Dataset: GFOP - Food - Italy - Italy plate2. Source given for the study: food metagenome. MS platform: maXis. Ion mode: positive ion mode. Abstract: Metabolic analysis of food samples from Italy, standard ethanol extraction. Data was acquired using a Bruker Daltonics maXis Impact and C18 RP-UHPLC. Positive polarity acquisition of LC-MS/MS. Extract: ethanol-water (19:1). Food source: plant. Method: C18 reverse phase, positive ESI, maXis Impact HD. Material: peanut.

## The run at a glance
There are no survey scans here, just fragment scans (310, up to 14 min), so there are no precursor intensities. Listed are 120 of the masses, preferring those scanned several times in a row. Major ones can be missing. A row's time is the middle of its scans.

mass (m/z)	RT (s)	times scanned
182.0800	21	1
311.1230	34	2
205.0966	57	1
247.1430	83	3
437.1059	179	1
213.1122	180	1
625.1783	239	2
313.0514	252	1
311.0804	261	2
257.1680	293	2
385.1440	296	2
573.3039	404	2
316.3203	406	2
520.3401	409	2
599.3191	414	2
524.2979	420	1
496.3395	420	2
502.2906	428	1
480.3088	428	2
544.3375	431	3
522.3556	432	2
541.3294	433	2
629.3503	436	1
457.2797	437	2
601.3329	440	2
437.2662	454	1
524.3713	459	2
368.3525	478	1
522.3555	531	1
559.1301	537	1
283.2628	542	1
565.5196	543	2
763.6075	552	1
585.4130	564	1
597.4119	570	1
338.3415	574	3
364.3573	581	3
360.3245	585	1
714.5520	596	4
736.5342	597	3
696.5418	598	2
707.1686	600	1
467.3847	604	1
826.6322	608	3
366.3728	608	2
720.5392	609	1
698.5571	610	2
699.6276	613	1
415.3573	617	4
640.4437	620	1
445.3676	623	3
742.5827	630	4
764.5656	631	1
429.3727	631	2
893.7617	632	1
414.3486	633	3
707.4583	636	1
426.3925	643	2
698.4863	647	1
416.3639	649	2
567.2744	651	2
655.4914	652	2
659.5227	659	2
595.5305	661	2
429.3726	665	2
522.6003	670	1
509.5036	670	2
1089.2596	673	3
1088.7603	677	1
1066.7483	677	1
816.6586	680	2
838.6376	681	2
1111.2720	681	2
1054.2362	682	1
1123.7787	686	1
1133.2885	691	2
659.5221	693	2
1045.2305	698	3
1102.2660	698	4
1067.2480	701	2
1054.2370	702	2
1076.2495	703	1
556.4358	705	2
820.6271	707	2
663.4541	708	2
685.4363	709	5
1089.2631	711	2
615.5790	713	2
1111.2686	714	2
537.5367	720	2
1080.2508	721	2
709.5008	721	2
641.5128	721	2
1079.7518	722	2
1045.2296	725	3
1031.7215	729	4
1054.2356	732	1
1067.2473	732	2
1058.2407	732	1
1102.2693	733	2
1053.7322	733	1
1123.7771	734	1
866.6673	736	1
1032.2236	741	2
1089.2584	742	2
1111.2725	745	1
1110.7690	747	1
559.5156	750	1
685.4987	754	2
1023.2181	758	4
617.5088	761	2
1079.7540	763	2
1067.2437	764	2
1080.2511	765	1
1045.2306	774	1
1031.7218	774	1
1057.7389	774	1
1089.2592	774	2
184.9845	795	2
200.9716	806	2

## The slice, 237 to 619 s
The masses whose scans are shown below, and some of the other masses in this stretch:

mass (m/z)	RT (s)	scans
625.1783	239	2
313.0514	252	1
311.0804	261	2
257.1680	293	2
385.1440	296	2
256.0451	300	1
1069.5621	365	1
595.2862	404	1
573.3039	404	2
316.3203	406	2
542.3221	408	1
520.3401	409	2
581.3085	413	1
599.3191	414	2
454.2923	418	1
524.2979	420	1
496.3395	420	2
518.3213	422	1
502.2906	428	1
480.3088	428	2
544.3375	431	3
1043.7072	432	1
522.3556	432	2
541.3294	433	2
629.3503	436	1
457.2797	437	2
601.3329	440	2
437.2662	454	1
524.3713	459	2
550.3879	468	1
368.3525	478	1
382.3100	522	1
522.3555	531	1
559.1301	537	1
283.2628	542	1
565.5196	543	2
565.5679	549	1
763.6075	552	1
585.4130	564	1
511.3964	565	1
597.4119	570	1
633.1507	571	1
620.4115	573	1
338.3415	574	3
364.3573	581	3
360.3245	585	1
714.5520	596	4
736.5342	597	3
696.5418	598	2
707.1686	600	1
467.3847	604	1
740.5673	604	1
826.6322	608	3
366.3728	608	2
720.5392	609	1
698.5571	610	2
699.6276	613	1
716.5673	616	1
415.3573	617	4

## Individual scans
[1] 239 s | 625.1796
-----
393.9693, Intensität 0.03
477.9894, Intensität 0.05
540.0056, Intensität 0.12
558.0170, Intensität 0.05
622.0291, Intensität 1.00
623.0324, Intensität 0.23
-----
Ion formula C28H33O16+; adduct and structure open. Some main peaks are unassigned, so the spectrum may be mixed.

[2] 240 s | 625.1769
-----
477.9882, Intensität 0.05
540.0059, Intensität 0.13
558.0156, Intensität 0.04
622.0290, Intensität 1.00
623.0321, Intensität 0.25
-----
Ion formula C28H33O16+; adduct and structure open. Some main peaks are unassigned, so the spectrum may be mixed.

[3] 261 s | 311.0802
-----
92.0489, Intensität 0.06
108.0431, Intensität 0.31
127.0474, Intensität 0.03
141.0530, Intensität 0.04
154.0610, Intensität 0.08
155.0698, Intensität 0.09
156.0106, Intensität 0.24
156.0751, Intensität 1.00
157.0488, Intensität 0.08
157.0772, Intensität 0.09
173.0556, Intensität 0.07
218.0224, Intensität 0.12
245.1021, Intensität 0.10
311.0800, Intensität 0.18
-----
Likely Sulfadimethoxine, COc1cc(NS(=O)(=O)c2ccc(N)cc2)nc(OC)n1 (C12H14N4O4S, [M+H]+). Class: Benzene and substituted derivatives.
Assigned peaks:
311.0800 C12H15N4O4S+ precursor
245.1021 C12H13N4O2+ loss of H2O2S
218.0224 C6H8N3O4S+ loss of C6H7N
173.0556 C6H9N2O4+ loss of C6H6N2S
156.0751 C6H10N3O2+ loss of C6H5NO2S
156.0106 C6H6NO2S+ loss of C6H9N3O2
155.0698 C8H11O3+ loss of C4H4N4OS
154.0610 C6H8N3O2+ loss of C6H7NO2S
108.0431 C6H6NO+
92.0489 C6H6N+
Chance of each structure for C12H14N4O4S [M+H]+:
Sulfadimethoxine, COc1cc(NS(=O)(=O)c2ccc(N)cc2)nc(OC)n1: 78%
sulphamoprine, COc1cc(OC)nc(NS(=O)(=O)c2ccc(N)cc2)n1: 9%
Sulfadoxine, COc1ncnc(NS(=O)(=O)c2ccc(N)cc2)c1OC: 5%
not listed: 8%

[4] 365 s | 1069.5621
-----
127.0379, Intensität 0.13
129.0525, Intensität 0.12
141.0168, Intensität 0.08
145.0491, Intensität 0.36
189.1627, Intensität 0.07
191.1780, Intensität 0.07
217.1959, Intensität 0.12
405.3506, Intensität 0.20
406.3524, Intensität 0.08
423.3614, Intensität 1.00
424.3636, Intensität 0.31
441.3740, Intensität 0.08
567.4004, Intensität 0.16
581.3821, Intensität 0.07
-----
[M+H]+ of C54H84O21; probably Soyasaponin bg, CC1=C(O)C(=O)CC(OC2CC(C)(C)CC3C4=CCC5C6(C)CCC(OC7OC(C(=O)O)C(O)C(O)C7OC7OC(CO)C(O)C(O)C7OC7OC(C)C(O)C(O)C7O)C(C)(CO)C6CCC5(C)C4(C)CCC23C)O1 or a near isomer.
Assigned peaks:
423.3614 C30H47O+
405.3506 C30H45+
191.1780 C14H23+
189.1627 C14H21+
145.0491 C6H9O4+
141.0168 C6H5O4+
127.0379 C6H7O3+

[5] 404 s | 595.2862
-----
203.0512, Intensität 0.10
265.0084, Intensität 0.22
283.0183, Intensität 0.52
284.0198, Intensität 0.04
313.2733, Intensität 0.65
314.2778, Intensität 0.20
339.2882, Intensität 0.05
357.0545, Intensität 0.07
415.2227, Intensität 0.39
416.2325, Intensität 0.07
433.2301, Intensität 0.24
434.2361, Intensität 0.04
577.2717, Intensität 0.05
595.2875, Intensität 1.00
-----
Losses from the precursor: C6H10O5 to 433.2301, C6H12O6 to 415.2227. Formula candidates: C29H43N2O11+ 0.27. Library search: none.

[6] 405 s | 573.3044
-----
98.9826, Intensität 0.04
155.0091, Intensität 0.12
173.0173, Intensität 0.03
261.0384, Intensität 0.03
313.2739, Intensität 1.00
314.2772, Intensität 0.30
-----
Likely the lipid LPI 16:0 (C25H49O12P, [M+H]+).
Assigned peaks:
313.2739 C19H37O3+
155.0091 C3H8O5P+
98.9826 H4O4P+

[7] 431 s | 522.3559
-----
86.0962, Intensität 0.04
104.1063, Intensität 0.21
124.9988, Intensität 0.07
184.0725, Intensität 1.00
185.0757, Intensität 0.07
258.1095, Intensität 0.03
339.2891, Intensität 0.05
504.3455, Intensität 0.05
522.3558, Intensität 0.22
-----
lysophosphatidylcholine; LPC 18:1; C26H52NO7P; [M+H]+.
Assigned peaks:
522.3558 C26H53NO7P+ precursor
339.2891 C21H39O3+ loss of C5H14NO4P
184.0725 C5H15NO4P+
124.9988 C2H6O4P+
104.1063 C5H14NO+

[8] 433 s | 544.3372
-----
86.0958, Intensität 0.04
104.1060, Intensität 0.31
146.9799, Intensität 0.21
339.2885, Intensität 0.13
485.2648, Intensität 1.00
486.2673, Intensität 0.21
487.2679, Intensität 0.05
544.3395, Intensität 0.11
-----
Appears at about the same time as scan 7, and the two masses fit one molecule, C26H52NO7P, as [M+H]+ there and [M+Na]+ here. That would make the ion C26H52NNaO7P+.

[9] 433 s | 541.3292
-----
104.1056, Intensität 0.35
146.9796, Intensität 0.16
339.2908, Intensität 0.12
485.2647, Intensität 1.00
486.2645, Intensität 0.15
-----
Losses from the precursor: C4H8 to 485.2647. By mass alone: 104.1056 C5H14NO+. Possible markers: 104.1056 (choline). No confident formula. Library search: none.

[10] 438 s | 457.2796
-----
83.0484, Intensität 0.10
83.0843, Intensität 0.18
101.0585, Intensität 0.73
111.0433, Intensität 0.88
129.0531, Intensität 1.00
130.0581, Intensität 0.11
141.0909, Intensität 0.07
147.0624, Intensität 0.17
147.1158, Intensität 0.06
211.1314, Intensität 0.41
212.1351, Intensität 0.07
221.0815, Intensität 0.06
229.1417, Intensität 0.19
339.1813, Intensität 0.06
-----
Tentative composition C24H41O8+.
Assigned peaks:
229.1417 C12H21O4+
211.1314 C12H19O3+
147.1158 C11H15+
141.0909 C8H13O2+
129.0531 C6H9O3+
111.0433 C6H7O2+
101.0585 C5H9O2+
83.0843 C6H11+
83.0484 C5H7O+

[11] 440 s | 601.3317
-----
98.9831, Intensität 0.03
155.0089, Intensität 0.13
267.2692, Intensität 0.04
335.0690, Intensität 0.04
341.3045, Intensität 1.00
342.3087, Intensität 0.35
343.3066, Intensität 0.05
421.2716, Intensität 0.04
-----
Likely the lipid LPI 18:0 (C27H53O12P, [M+H]+).
Assigned peaks:
341.3045 C21H41O3+
155.0089 C3H8O5P+

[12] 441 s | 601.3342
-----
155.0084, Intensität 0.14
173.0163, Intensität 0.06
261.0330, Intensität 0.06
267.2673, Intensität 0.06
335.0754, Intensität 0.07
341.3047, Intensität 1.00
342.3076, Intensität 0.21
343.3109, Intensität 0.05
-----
Likely the lipid LPI 18:0 (C27H53O12P, [M+H]+).
Assigned peaks:
341.3047 C21H41O3+
267.2673 C18H35O+
155.0084 C3H8O5P+

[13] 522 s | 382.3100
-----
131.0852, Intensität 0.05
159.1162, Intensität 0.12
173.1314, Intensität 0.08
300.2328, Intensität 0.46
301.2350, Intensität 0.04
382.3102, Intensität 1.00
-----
Tentative composition C26H40NO+. A better scan would help confirm this.

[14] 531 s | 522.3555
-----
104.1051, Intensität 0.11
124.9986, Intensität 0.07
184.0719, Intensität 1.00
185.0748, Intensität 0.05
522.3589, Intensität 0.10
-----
Ion formula C26H53NO7P+; adduct and structure open. Class: Glycerophospholipids.
Assigned peaks:
184.0719 C5H15NO4P+
124.9986 C2H6O4P+

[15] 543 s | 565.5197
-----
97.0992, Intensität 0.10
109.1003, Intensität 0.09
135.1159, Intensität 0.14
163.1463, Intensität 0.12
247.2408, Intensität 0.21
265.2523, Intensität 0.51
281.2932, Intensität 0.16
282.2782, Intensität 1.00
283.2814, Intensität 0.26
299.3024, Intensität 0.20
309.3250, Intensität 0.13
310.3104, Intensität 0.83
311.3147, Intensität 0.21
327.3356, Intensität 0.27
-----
Tentative composition C36H69O4+. Some main peaks are unassigned, so the spectrum may be mixed.

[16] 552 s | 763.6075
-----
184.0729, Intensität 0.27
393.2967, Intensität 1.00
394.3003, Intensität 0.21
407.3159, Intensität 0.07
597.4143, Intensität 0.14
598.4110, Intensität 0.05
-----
Ion formula C44H84NaO8+; adduct and structure open. Class: Fatty Acyls.

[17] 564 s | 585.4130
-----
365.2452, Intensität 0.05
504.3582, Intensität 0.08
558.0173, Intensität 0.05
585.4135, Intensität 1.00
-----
Tentative composition C36H57O6+.
Assigned peaks:
585.4135 C36H57O6+ precursor
504.3582 C34H48O3+•
365.2452 C25H33O2+
Chance of each structure for C36H56O6 [M+H]+:
Bevirimat, C=C(C)C1CCC2(C(=O)O)CCC3(C)C(CCC4C5(C)CCC(OC(=O)CC(C)(C)C(=O)O)C(C)(C)C5CCC43C)C12: 11%
not listed: 89%

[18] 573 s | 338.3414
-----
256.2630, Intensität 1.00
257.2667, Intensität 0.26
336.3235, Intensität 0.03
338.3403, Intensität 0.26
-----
[M+H]+ of C22H43NO; probably N-cyclohexylhexadecanamide, CCCCCCCCCCCCCCCC(=O)NC1CCCCC1 or a near isomer. Class: Fatty Acyls.
Assigned peaks:
338.3403 C22H44NO+ precursor
256.2630 C16H34NO+ loss of C6H10

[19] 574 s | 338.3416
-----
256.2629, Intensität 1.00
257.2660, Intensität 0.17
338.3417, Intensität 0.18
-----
[M+H]+ of C22H43NO; probably N-cyclohexylhexadecanamide, CCCCCCCCCCCCCCCC(=O)NC1CCCCC1 or a near isomer. Class: Fatty Acyls.
Assigned peaks:
338.3417 C22H44NO+ precursor
256.2629 C16H34NO+ loss of C6H10

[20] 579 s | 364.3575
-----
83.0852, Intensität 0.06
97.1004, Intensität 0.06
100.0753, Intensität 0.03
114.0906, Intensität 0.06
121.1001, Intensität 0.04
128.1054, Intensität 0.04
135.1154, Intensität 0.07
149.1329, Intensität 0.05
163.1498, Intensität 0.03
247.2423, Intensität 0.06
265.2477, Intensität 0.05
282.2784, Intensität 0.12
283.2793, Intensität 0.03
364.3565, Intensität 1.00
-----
Tentative composition C24H46NO+.
Assigned peaks:
364.3565 C24H46NO+ precursor
282.2784 C18H36NO+ loss of C6H10
135.1154 C10H15+
128.1054 C7H14NO+
121.1001 C9H13+
114.0906 C6H12NO+
100.0753 C5H10NO+
97.1004 C7H13+
83.0852 C6H11+

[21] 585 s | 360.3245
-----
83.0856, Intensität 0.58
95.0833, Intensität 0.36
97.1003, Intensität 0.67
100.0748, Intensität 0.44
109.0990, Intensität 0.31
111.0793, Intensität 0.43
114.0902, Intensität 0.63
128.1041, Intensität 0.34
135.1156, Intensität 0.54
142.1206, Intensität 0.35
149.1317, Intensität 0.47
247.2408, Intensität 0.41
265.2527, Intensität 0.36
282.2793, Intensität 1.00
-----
Tentatively the lipid FA 22:1 amide (C22H43NO, [M+Na]+). This ion alone may not settle the call.
Assigned peaks:
282.2793 C18H36NO+ loss of C4H7Na
265.2527 C18H33O+ loss of C4H10NNa
247.2408 C18H31+
149.1317 C11H17+
142.1206 C8H16NO+
135.1156 C10H15+
114.0902 C6H12NO+
111.0793 C7H11O+
100.0748 C5H10NO+
97.1003 C7H13+
83.0856 C6H11+

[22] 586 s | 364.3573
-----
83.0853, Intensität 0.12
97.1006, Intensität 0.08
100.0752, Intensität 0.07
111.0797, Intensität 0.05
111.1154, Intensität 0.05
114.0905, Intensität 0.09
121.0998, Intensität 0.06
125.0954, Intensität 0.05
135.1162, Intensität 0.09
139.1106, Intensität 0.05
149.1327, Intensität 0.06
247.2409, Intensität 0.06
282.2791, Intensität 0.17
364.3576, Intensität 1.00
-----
Tentatively the lipid FA 18:1 amide of cyclohexylamine (C24H45NO, [M+H]+).
Assigned peaks:
364.3576 C24H46NO+ precursor
282.2791 C18H36NO+ loss of C6H10
247.2409 C18H31+ loss of C6H15NO
139.1106 C9H15O+
135.1162 C10H15+
125.0954 C8H13O+
121.0998 C9H13+
114.0905 C6H12NO+
111.1154 C8H15+
111.0797 C7H11O+
100.0752 C5H10NO+
97.1006 C7H13+
83.0853 C6H11+

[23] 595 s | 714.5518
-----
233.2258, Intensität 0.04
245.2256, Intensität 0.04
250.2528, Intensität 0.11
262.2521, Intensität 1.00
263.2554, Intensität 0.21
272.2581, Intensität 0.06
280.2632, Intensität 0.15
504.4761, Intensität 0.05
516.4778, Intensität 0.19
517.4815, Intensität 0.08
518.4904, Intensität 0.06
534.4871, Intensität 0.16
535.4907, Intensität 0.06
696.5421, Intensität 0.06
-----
Tentatively the lipid HexCer 34:2;O3 (C40H75NO9, [M+H]+).
Assigned peaks:
534.4871 C34H64NO3+ loss of C6H12O6
518.4904 C34H64NO2+ loss of C6H12O7
516.4778 C34H62NO2+ loss of C6H14O7
504.4761 C33H62NO2+
280.2632 C18H34NO+
272.2581 C16H34NO2+
262.2521 C18H32N+
250.2528 C17H32N+
245.2256 C18H29+
233.2258 C17H29+

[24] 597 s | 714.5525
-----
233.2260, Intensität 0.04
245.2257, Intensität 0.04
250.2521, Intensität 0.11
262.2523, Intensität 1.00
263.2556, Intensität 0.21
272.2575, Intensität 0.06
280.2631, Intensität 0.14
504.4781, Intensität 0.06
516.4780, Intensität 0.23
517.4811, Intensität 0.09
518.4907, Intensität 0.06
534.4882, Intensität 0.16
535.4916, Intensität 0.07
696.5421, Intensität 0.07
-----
Tentatively the lipid HexCer 34:2;O3 (C40H75NO9, [M+H]+).
Assigned peaks:
534.4882 C34H64NO3+ loss of C6H12O6
518.4907 C34H64NO2+ loss of C6H12O7
280.2631 C18H34NO+
272.2575 C16H34NO2+
262.2523 C18H32N+
250.2521 C17H32N+
245.2257 C18H29+

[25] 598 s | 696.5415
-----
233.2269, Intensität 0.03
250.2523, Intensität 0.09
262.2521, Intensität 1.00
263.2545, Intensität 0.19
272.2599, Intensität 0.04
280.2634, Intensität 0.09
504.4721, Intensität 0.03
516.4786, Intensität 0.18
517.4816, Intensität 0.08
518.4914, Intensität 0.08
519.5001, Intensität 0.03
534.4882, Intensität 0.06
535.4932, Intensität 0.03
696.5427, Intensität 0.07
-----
Appears at about the same time as scan 23, and the two masses fit one molecule, C40H75NO9, as [M+H]+ there and [M+H-H2O]+ here. The ion is then C40H74NO8+.
Assigned peaks:
696.5427 C40H74NO8+ precursor
534.4882 C34H64NO3+ loss of C6H10O5
518.4914 C34H64NO2+ loss of C6H10O6
280.2634 C18H34NO+
262.2521 C18H32N+
250.2523 C17H32N+

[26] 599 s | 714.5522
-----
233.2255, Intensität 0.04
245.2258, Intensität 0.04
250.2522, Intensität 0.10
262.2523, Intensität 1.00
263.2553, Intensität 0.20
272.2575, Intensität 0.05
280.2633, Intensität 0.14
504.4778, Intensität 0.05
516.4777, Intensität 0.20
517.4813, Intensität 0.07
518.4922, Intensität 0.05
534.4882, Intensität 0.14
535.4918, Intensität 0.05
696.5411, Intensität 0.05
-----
Tentatively the lipid HexCer 34:2;O3 (C40H75NO9, [M+H]+).
Assigned peaks:
696.5411 C40H74NO8+ loss of H2O
534.4882 C34H64NO3+ loss of C6H12O6
518.4922 C34H64NO2+ loss of C6H12O7
516.4777 C34H62NO2+ loss of C6H14O7
504.4778 C33H62NO2+
280.2633 C18H34NO+
272.2575 C16H34NO2+
262.2523 C18H32N+
250.2522 C17H32N+
245.2258 C18H29+

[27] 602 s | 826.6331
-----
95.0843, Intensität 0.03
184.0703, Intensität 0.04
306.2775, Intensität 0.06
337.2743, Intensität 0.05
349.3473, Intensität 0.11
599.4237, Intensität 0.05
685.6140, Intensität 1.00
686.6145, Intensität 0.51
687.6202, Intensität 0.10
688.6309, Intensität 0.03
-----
PE 42:3, C47H88NO8P, [M+H]+; phosphatidylethanolamine by its class-specific fragments.
Assigned peaks:
686.6145 C41H85NO4P+ loss of C6H4O4
306.2775 C20H36NO+

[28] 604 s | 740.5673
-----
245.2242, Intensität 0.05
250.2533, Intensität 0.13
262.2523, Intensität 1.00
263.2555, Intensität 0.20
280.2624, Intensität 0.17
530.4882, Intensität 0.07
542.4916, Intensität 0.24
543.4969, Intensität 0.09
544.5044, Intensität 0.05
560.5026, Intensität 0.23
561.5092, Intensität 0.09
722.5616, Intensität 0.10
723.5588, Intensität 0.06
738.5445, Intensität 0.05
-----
Ion C42H78NO9+, likely [M+H]+ of C42H77NO9; structure open. Class: Sphingolipids.
Assigned peaks:
560.5026 C36H66NO3+ loss of C6H12O6
544.5044 C36H66NO2+ loss of C6H12O7
542.4916 C36H64NO2+ loss of C6H14O7
530.4882 C35H64NO2+
280.2624 C18H34NO+
262.2523 C18H32N+
245.2242 C18H29+

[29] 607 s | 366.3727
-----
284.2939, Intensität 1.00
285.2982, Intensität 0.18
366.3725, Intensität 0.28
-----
[M+H]+ of C24H47NO; probably N-cyclohexyloctadecanamide, CCCCCCCCCCCCCCCCCC(=O)NC1CCCCC1 or a near isomer. Class: Fatty Acyls.
Assigned peaks:
366.3725 C24H48NO+ precursor
284.2939 C18H38NO+ loss of C6H10

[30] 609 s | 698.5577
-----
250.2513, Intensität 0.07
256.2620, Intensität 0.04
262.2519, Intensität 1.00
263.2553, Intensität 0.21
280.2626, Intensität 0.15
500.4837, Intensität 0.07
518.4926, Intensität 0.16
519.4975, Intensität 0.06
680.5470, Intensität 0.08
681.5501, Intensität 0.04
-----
Ion C40H76NO8+, likely [M+H]+ of C40H75NO8; structure open. Class: Sphingolipids.
Assigned peaks:
518.4926 C34H64NO2+ loss of C6H12O6
280.2626 C18H34NO+
262.2519 C18H32N+
250.2513 C17H32N+

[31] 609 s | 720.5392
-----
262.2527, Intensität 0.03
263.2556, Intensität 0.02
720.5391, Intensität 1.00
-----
Elutes with scan 30, and the two masses fit one molecule, C40H75NO8, as [M+H]+ there and [M+Na]+ here. Lipid HexCer 34:2;O2 (C40H75NO8, [M+Na]+); chains and positions are not fixed. This ion alone may not settle the call.
Assigned peaks:
720.5391 C40H75NNaO8+ precursor
262.2527 C18H32N+

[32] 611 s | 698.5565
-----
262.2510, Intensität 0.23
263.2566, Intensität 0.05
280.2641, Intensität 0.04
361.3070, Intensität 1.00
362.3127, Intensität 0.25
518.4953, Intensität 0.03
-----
Comes out with scan 31, and the two masses fit one molecule, C40H75NO8, as [M+Na]+ there and [M+H]+ here. Tentatively the lipid HexCer 34:2;O2 (C40H75NO8, [M+H]+).
Assigned peaks:
361.3070 C24H41O2+
262.2510 C18H32N+

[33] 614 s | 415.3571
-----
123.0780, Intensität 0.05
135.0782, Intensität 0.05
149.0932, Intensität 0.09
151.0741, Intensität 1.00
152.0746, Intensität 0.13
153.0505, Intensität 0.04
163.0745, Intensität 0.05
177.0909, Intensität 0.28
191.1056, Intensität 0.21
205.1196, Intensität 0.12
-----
Tentative composition C28H47O2+. Class: Prenol lipids.
Assigned peaks:
205.1196 C13H17O2+
191.1056 C12H15O2+
177.0909 C11H13O2+
163.0745 C10H11O2+
151.0741 C9H11O2+
Chance of each structure for C28H46O2 [M+H]+:
CC(C)=CCCC(C)CCCC(C)CCCC1(C)CCc2cc(O)c(C)c(C)c2O1: 28%
CC(C)=CCCC(C)CCCC(C)CCCC1(C)CCc2c(C)c(O)cc(C)c2O1: 13%
not listed: 59%

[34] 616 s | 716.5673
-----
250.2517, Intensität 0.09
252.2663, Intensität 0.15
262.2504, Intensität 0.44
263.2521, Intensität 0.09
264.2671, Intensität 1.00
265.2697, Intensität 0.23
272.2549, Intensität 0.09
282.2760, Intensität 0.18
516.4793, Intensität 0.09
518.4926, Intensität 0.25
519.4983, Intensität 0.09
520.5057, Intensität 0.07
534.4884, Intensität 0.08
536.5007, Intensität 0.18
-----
Ion C40H78NO9+, likely [M+H]+ of C40H77NO9; structure open. Class: Sphingolipids.
Assigned peaks:
536.5007 C34H66NO3+ loss of C6H12O6
534.4884 C34H64NO3+ loss of C6H14O6
520.5057 C34H66NO2+ loss of C6H12O7
518.4926 C34H64NO2+ loss of C6H14O7
282.2760 C18H36NO+
272.2549 C16H34NO2+
264.2671 C18H34N+
262.2504 C18H32N+
252.2663 C17H34N+
250.2517 C17H32N+

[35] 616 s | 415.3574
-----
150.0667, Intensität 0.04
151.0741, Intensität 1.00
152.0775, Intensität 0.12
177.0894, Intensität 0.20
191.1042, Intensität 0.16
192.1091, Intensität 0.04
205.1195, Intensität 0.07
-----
Tentative composition C28H47O2+. Class: Prenol lipids.
Assigned peaks:
191.1042 C12H15O2+
177.0894 C11H13O2+
151.0741 C9H11O2+
Chance of each structure for C28H46O2 [M+H]+:
CC(C)=CCCC(C)CCCC(C)CCCC1(C)CCc2cc(O)c(C)c(C)c2O1: 28%
CC(C)=CCCC(C)CCCC(C)CCCC1(C)CCc2c(C)c(O)cc(C)c2O1: 13%
not listed: 59%

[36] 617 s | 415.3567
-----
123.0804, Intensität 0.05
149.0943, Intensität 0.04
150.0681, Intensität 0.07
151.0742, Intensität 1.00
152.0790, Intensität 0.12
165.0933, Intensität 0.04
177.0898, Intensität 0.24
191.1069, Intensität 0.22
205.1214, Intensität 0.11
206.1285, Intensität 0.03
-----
Tentative composition C28H47O2+. Class: Prenol lipids.
Assigned peaks:
205.1214 C13H17O2+
177.0898 C11H13O2+
151.0742 C9H11O2+
123.0804 C8H11O+
Chance of each structure for C28H46O2 [M+H]+:
CC(C)=CCCC(C)CCCC(C)CCCC1(C)CCc2cc(O)c(C)c(C)c2O1: 28%
CC(C)=CCCC(C)CCCC(C)CCCC1(C)CCc2c(C)c(O)cc(C)c2O1: 13%
not listed: 59%

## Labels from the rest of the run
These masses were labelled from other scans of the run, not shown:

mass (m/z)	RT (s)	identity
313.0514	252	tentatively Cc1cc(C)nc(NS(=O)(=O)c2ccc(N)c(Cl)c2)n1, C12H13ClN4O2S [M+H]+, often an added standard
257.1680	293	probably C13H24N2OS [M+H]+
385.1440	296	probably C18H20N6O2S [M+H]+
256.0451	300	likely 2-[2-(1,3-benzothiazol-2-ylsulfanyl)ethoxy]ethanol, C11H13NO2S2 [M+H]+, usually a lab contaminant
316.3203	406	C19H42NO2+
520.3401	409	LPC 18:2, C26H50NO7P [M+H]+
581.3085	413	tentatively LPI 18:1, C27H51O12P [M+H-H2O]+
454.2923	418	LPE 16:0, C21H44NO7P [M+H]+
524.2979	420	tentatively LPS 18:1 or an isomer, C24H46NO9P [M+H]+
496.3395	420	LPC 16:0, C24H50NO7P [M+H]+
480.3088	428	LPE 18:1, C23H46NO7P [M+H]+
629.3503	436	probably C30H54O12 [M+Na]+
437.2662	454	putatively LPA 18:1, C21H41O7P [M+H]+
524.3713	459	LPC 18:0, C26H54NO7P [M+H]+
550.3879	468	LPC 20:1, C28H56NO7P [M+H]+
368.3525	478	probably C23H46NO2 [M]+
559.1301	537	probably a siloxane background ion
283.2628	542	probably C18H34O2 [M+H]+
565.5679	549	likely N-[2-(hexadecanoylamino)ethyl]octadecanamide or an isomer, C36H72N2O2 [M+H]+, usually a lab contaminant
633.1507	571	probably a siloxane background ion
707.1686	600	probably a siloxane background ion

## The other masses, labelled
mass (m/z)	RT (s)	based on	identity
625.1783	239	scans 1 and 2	probably C28H33O16+ (the spectrum may be mixed)
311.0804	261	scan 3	likely Sulfadimethoxine, C12H14N4O4S [M+H]+, often an added standard
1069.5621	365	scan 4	likely Soyasaponin bg or an isomer, C54H84O21 [M+H]+
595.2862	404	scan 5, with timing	probably [M+Na]+ of the molecule that gives 573.3039 (likely LPI 16:0)
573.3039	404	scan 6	likely LPI 16:0, C25H49O12P [M+H]+
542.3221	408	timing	probably [M+Na]+ of the molecule that gives 520.3401 (LPC 18:2)
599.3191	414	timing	probably [M+H]+ of the molecule that gives 581.3085 (tentatively LPI 18:1)
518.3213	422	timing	probably [M+Na]+ of the molecule that gives 496.3395 (LPC 16:0)
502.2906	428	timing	probably [M+Na]+ of the molecule that gives 480.3088 (LPE 18:1)
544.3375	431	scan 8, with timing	probably [M+Na]+ of the molecule that gives 522.3556 (LPC 18:1)
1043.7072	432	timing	probably [2M+H]+ of the molecule that gives 522.3556 (LPC 18:1)
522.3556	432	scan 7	LPC 18:1, C26H52NO7P [M+H]+
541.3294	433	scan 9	unassigned
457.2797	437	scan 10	tentatively C24H41O8+
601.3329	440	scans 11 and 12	likely LPI 18:0, C27H53O12P [M+H]+
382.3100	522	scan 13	tentatively C26H40NO+
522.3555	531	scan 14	C26H53NO7P+
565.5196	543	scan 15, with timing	probably [2M+H]+ of the molecule that gives 283.2628 (C18H34O2)
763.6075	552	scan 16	C44H84NaO8+
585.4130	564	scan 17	tentatively C36H57O6+
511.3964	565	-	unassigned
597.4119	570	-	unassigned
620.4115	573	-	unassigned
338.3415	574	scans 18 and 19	likely N-cyclohexylhexadecanamide or an isomer, C22H43NO [M+H]+, usually a lab contaminant
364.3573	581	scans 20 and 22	tentatively FA 18:1 amide of cyclohexylamine, C24H45NO [M+H]+, usually a lab contaminant
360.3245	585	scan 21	tentatively FA 22:1 amide, C22H43NO [M+Na]+, usually a lab contaminant
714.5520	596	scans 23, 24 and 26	tentatively HexCer 34:2;O3, C40H75NO9 [M+H]+
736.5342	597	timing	probably [M+Na]+ of the molecule that gives 714.5520 (tentatively HexCer 34:2;O3)
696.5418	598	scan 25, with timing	probably [M+H-H2O]+ of the molecule that gives 714.5520 (tentatively HexCer 34:2;O3)
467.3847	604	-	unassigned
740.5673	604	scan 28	probably C42H77NO9 [M+H]+
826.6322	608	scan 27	PE 42:3, C47H88NO8P [M+H]+
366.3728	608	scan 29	likely N-cyclohexyloctadecanamide or an isomer, C24H47NO [M+H]+, usually a lab contaminant
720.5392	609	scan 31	likely HexCer 34:2;O2, C40H75NO8 [M+Na]+
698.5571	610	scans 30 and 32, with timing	probably [M+H]+ of the molecule that gives 720.5392 (likely HexCer 34:2;O2)
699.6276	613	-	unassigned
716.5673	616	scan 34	probably C40H77NO9 [M+H]+
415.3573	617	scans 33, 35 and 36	tentatively C28H47O2+

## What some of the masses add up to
- At 404 s, 2 masses probably come from one molecule, likely LPI 16:0 (C25H49O12P): 573.3039 [M+H]+ and 595.2862 [M+Na]+.
- At 409 s, 2 masses probably come from one molecule, LPC 18:2 (C26H50NO7P): 520.3401 [M+H]+ and 542.3221 [M+Na]+.
- At 413 s, 2 masses probably come from one molecule, tentatively LPI 18:1 (C27H51O12P): 581.3085 [M+H-H2O]+ and 599.3191 [M+H]+.
- At 420 s, 2 masses probably come from one molecule, LPC 16:0 (C24H50NO7P): 496.3395 [M+H]+ and 518.3213 [M+Na]+.
- At 428 s, 2 masses probably come from one molecule, LPE 18:1 (C23H46NO7P): 480.3088 [M+H]+ and 502.2906 [M+Na]+.
- At 432 s, 3 masses probably come from one molecule, LPC 18:1 (C26H52NO7P): 522.3556 [M+H]+, 544.3375 [M+Na]+ and 1043.7072 [2M+H]+.
- At 542 s, 2 masses probably come from one molecule, C18H34O2: 283.2628 [M+H]+ and 565.5196 [2M+H]+.
- At 596 s, 3 masses probably come from one molecule, tentatively HexCer 34:2;O3 (C40H75NO9): 714.5520 [M+H]+, 736.5342 [M+Na]+ and 696.5418 [M+H-H2O]+.
- At 609 s, 2 masses probably come from one molecule, likely HexCer 34:2;O2 (C40H75NO8): 720.5392 [M+Na]+ and 698.5571 [M+H]+.